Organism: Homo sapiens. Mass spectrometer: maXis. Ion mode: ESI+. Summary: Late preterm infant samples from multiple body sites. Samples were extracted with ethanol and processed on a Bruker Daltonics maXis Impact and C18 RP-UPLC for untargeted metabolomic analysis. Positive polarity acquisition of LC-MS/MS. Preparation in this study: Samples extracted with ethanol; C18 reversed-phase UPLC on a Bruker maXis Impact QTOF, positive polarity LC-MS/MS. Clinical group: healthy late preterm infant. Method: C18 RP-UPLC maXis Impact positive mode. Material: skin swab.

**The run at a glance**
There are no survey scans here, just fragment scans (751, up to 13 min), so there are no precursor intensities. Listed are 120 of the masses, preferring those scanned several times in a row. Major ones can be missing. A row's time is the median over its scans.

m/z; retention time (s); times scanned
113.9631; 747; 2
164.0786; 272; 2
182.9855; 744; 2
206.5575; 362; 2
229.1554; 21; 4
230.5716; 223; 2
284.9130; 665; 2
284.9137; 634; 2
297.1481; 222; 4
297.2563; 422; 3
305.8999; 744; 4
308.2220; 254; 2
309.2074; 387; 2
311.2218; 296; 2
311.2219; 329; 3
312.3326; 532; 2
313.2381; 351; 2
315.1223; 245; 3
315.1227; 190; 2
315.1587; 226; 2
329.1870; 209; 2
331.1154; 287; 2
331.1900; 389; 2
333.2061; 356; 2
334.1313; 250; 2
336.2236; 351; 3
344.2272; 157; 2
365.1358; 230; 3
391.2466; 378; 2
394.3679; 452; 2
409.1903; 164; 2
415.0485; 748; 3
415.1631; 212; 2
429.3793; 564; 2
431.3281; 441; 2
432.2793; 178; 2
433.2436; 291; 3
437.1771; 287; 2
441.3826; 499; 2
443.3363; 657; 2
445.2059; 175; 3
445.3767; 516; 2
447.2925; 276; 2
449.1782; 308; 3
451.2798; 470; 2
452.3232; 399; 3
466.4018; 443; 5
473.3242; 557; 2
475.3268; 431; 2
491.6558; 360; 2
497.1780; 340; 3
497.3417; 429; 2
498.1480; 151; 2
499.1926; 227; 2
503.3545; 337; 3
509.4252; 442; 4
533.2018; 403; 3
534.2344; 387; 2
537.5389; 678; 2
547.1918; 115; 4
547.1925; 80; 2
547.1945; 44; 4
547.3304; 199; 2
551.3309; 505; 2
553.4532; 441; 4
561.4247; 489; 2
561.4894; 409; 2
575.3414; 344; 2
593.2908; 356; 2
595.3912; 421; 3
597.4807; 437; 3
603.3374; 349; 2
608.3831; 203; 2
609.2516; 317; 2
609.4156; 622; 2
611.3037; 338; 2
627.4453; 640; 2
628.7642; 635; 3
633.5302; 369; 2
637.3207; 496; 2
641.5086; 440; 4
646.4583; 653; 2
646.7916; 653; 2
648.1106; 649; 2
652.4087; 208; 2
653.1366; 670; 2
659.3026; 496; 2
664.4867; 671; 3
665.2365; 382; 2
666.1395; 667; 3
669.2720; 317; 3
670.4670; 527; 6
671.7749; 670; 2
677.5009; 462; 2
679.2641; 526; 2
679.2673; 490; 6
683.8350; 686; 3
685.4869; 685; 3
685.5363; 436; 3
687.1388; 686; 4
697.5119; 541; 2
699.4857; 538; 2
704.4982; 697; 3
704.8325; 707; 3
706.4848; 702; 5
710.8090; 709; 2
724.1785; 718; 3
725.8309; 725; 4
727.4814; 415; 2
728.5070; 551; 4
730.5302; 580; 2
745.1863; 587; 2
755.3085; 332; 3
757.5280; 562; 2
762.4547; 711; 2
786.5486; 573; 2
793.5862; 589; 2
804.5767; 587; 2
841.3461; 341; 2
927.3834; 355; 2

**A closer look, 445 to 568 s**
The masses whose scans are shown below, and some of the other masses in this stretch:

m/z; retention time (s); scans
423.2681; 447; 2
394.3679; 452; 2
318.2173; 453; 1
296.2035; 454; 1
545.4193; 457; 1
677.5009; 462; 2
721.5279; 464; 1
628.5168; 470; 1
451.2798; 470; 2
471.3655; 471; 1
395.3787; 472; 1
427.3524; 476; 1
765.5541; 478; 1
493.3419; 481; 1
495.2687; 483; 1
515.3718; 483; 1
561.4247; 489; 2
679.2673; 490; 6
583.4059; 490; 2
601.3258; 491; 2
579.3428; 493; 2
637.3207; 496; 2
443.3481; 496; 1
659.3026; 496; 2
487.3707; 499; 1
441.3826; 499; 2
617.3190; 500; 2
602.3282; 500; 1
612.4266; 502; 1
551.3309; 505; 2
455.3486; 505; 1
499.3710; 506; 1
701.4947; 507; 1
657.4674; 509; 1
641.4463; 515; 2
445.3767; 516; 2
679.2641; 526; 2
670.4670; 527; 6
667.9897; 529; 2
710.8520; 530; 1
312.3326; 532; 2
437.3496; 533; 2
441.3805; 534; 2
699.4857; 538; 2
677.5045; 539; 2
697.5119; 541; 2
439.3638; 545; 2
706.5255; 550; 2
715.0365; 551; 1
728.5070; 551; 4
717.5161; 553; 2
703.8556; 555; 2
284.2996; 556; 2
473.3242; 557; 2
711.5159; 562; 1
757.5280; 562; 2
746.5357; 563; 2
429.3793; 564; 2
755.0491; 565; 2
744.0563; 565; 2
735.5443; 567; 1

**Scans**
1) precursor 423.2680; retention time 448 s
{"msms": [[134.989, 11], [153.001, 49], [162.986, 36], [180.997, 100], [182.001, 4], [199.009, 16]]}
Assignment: Tentative formulas, best first: C23H39N2O3S+ 0.16. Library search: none.

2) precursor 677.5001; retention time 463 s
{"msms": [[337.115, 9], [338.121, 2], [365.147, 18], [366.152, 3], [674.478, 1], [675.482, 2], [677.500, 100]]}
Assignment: Ion formula probably C40H69O8+. Another ion of the same compound would help confirm this.

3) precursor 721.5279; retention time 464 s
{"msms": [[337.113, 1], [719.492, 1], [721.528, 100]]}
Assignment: Ion formula probably C40H74NaO9+. Another ion of the same compound would help confirm this.

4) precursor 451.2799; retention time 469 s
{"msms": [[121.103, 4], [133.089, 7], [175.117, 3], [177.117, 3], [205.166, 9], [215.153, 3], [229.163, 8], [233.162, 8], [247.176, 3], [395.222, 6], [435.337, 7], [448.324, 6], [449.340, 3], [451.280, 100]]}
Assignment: Ion formula probably C27H40NaO4+. Another ion of the same compound would help confirm this.

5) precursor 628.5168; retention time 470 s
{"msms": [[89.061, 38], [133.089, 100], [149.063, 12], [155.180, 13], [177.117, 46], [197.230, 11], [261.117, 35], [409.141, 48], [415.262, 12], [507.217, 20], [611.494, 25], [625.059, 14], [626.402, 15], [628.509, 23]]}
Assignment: Fragments with one fitting formula: 155.180 C11H23+, 89.061 C4H9O2+. No formula scored well. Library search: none.

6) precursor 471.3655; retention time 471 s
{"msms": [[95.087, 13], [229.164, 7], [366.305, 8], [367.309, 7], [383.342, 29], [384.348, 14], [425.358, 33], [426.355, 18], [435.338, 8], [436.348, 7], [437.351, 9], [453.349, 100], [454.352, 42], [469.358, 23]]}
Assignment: Mass differences fit CH2O2 to 425.358. Fragments with one fitting formula: 95.087 C7H11+. No formula scored well. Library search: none.

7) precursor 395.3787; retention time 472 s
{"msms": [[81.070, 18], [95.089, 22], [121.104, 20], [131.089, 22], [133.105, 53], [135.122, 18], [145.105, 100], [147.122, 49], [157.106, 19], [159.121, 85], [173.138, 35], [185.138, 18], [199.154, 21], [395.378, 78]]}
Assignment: Fragments with one fitting formula: 81.070 C6H9+. No formula scored well. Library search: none.

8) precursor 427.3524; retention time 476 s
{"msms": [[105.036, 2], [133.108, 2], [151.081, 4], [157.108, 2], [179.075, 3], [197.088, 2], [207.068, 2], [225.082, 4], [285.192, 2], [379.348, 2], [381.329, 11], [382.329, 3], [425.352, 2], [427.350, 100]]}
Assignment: Mass differences fit CH3NO to 382.329, CH4S to 379.348. No formula scored well. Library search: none.

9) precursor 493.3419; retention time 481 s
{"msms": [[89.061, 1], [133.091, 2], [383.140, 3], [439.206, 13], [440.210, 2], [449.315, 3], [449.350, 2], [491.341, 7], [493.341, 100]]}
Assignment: Ion formula probably C29H46N2NaO3+. Another ion of the same compound would help confirm this.

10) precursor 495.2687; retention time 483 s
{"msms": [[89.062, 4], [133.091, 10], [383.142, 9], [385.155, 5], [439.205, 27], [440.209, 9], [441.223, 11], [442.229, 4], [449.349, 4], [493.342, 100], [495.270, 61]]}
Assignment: Ion formula probably C30H40O4P+. This scan alone may not settle the call.

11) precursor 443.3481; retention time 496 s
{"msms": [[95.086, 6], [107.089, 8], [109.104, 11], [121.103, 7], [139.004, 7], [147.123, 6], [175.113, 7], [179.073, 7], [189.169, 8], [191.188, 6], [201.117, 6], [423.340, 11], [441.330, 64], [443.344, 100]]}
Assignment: Mass differences fit HF to 423.340. Fragments with one fitting formula: 147.123 C5H15N4O+, 95.086 C7H11+. No formula scored well. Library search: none.

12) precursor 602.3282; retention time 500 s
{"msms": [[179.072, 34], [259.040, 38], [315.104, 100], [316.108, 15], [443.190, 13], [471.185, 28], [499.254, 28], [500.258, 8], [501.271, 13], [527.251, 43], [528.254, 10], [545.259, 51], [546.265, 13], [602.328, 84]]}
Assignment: Tentative formulas, best first: C40H44NO4+ 0.17. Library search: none.

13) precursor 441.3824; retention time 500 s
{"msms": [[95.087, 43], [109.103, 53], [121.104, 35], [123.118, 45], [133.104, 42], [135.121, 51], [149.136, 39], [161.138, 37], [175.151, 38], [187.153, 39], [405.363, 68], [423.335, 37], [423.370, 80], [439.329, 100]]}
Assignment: Mass differences fit H2O to 423.370. Fragments with one fitting formula: 123.118 C9H15+, 95.087 C7H11+. No formula scored well. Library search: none.

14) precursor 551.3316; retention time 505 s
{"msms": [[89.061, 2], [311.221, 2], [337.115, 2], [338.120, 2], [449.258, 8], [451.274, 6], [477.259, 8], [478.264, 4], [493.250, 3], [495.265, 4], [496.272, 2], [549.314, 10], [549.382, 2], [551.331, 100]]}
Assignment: Ion formula probably C33H44FN2O4+. This scan alone may not settle the call.
Annotated peaks: 311.221 = C18H31O4+ | 337.115 = C19H17N2O4+ | 338.120 = C20H17FNO3+ | 493.250 = C29H34FN2O4+ (loss of C4H10) | 495.265 = C29H36FN2O4+ (loss of C4H8) | 551.331 = C33H44FN2O4+ (precursor)
Chance of each structure for C33H43FN2O4 [M+H]+: Cc1nc2c(cc(C3CCC(C)(C)CC3)n2C)c(-c2cc(F)c3c(c2C)CCCO3)c1C(OC(C)(C)C)C(=O)O (27%) | other (73%)

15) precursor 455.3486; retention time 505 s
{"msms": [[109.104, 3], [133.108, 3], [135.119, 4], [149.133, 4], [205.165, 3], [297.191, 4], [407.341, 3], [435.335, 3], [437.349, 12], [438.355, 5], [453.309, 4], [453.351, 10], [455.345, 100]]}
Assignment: Ion formula probably C30H47O3+. This scan alone may not settle the call.

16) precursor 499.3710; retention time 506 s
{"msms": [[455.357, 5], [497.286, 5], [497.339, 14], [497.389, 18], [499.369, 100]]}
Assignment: Ion formula probably C30H52NaO4+. This scan alone may not settle the call.

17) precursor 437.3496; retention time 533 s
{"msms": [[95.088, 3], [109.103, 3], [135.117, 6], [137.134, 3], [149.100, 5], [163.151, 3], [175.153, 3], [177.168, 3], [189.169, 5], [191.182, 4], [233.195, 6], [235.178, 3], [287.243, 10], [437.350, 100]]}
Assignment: Fragments with one fitting formula: 135.117 C10H15+. Tentative formulas, best first: C24H45N4O3+ 0.15. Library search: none.

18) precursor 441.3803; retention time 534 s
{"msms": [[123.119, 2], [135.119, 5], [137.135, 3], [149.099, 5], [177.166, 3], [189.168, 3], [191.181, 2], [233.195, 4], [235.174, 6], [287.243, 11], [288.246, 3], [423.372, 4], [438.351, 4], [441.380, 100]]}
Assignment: No formula scored well. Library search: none.

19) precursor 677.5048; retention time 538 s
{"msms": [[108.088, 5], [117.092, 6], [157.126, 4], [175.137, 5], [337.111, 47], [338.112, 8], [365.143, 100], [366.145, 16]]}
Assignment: Ion formula probably C37H70N2NaO7+. This scan alone may not settle the call.
Annotated peaks: 117.092 = C6H13O2+
Chance of each structure for C37H70N2O7 [M+Na]+: CC(C)CCCCCCCCCCCC(=O)OC(CCCCCCCCCCCC(C)C)CC(=O)NCC(=O)NC(CO)C(=O)O (31%) | other (69%)

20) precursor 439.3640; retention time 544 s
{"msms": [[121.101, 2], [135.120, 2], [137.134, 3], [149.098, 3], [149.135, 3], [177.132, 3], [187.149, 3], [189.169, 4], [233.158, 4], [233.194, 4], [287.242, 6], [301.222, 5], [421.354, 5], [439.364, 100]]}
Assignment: Mass differences fit H2O to 421.354. Tentative formulas, best first: C24H47N4O3+ 0.61. If right, neutral C24H46N4O3, [M+H]+. If C24H47N4O3+: assigned product ions: 421.354 C24H45N4O2+, 301.222 C14H29N4O3+, 287.242 C14H31N4O2+, 233.194 C10H25N4O2+, 233.158 C9H21N4O3+, 189.169 C8H21N4O+, 187.149 C14H19+, 177.132 C6H17N4O2+, 137.134 C10H17+, 121.101 C9H13+. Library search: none.

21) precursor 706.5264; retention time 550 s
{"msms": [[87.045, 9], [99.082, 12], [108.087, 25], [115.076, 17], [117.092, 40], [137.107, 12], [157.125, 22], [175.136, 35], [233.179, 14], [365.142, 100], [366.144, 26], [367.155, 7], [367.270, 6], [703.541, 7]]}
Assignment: Ion formula probably C41H73NO6P+. Another ion of the same compound would help confirm this.

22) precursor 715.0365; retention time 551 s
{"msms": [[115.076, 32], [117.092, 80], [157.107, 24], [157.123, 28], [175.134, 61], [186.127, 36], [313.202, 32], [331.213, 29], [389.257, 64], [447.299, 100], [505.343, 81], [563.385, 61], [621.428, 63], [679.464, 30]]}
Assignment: Fragments with one fitting formula: 117.092 C6H13O2+. No formula scored well. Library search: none.

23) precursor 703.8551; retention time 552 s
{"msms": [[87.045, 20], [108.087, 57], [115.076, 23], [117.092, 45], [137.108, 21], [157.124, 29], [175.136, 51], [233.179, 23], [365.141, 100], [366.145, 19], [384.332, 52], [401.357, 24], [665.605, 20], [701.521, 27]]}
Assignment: Fragments with one fitting formula: 137.108 C8H13N2+, 117.092 C6H13O2+, 87.045 C4H7O2+. No formula scored well. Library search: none.

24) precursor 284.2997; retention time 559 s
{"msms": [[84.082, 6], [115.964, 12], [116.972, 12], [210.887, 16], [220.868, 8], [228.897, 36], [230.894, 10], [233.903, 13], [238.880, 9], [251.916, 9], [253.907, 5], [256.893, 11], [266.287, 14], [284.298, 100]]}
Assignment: Reads as inorganic or metal-containing ion.

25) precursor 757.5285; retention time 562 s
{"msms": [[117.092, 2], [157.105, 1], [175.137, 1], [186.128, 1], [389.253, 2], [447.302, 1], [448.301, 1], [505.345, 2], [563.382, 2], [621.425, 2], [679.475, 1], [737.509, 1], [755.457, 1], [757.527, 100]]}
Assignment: Ion formula probably C42H75N2NaO6P+. Another ion of the same compound would help confirm this.
Annotated peaks: 117.092 = C6H13O2+ | 186.128 = C13H16N+ | 679.475 = C36H69N2NaO6P+ (loss of C6H6) | 757.527 = C42H75N2NaO6P+ (precursor)

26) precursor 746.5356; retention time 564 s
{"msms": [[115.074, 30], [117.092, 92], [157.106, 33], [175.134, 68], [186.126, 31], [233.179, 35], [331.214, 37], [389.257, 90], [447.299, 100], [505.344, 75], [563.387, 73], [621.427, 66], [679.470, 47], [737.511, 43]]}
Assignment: Fragments with one fitting formula: 117.092 C6H13O2+. No formula scored well. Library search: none.

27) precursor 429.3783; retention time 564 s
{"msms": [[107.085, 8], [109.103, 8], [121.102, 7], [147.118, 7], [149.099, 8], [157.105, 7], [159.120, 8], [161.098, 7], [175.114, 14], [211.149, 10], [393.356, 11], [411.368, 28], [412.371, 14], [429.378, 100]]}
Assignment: Mass differences fit H2O to 411.368, 2 H2O to 393.356. Fragments with one fitting formula: 121.102 C9H13+. No formula scored well. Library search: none.

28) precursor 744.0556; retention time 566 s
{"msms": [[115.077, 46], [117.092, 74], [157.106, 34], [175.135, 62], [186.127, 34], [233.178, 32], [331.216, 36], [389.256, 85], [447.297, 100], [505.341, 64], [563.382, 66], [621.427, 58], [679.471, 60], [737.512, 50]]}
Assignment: Fragments with one fitting formula: 117.092 C6H13O2+. No formula scored well. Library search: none.

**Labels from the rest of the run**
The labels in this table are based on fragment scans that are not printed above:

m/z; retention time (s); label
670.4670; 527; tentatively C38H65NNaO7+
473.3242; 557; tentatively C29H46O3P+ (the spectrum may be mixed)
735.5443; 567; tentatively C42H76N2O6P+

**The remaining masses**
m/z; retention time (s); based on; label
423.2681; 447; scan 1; not assigned
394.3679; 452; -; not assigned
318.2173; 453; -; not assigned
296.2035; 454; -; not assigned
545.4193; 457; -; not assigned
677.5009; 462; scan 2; tentatively C40H69O8+
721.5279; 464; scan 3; tentatively C40H74NaO9+
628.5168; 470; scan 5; not assigned
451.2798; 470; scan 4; tentatively C27H40NaO4+
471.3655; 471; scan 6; not assigned
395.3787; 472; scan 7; not assigned
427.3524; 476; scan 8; not assigned
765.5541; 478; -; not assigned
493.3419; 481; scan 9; tentatively C29H46N2NaO3+
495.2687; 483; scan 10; tentatively C30H40O4P+
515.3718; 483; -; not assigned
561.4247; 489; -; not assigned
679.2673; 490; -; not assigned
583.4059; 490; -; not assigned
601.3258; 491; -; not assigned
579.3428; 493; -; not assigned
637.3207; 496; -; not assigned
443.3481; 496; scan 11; not assigned
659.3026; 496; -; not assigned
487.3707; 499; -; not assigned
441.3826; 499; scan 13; not assigned
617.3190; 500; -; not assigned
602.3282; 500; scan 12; not assigned
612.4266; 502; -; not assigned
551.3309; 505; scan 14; tentatively C33H44FN2O4+
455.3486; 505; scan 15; tentatively C30H47O3+
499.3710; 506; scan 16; tentatively C30H52NaO4+
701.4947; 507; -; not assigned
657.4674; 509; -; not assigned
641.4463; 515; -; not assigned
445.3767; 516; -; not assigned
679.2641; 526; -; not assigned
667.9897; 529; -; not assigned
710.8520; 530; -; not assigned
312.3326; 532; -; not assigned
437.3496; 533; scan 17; not assigned
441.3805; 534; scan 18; not assigned
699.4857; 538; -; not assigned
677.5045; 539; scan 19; tentatively C37H70N2NaO7+
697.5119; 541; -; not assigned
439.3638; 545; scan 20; not assigned
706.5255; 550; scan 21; tentatively C41H73NO6P+
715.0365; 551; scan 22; not assigned
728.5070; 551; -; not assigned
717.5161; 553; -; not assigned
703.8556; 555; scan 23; not assigned
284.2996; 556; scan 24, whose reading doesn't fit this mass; not assigned
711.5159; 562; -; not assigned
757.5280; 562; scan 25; tentatively C42H75N2NaO6P+
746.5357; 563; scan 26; not assigned
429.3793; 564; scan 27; not assigned
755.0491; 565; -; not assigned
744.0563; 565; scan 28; not assigned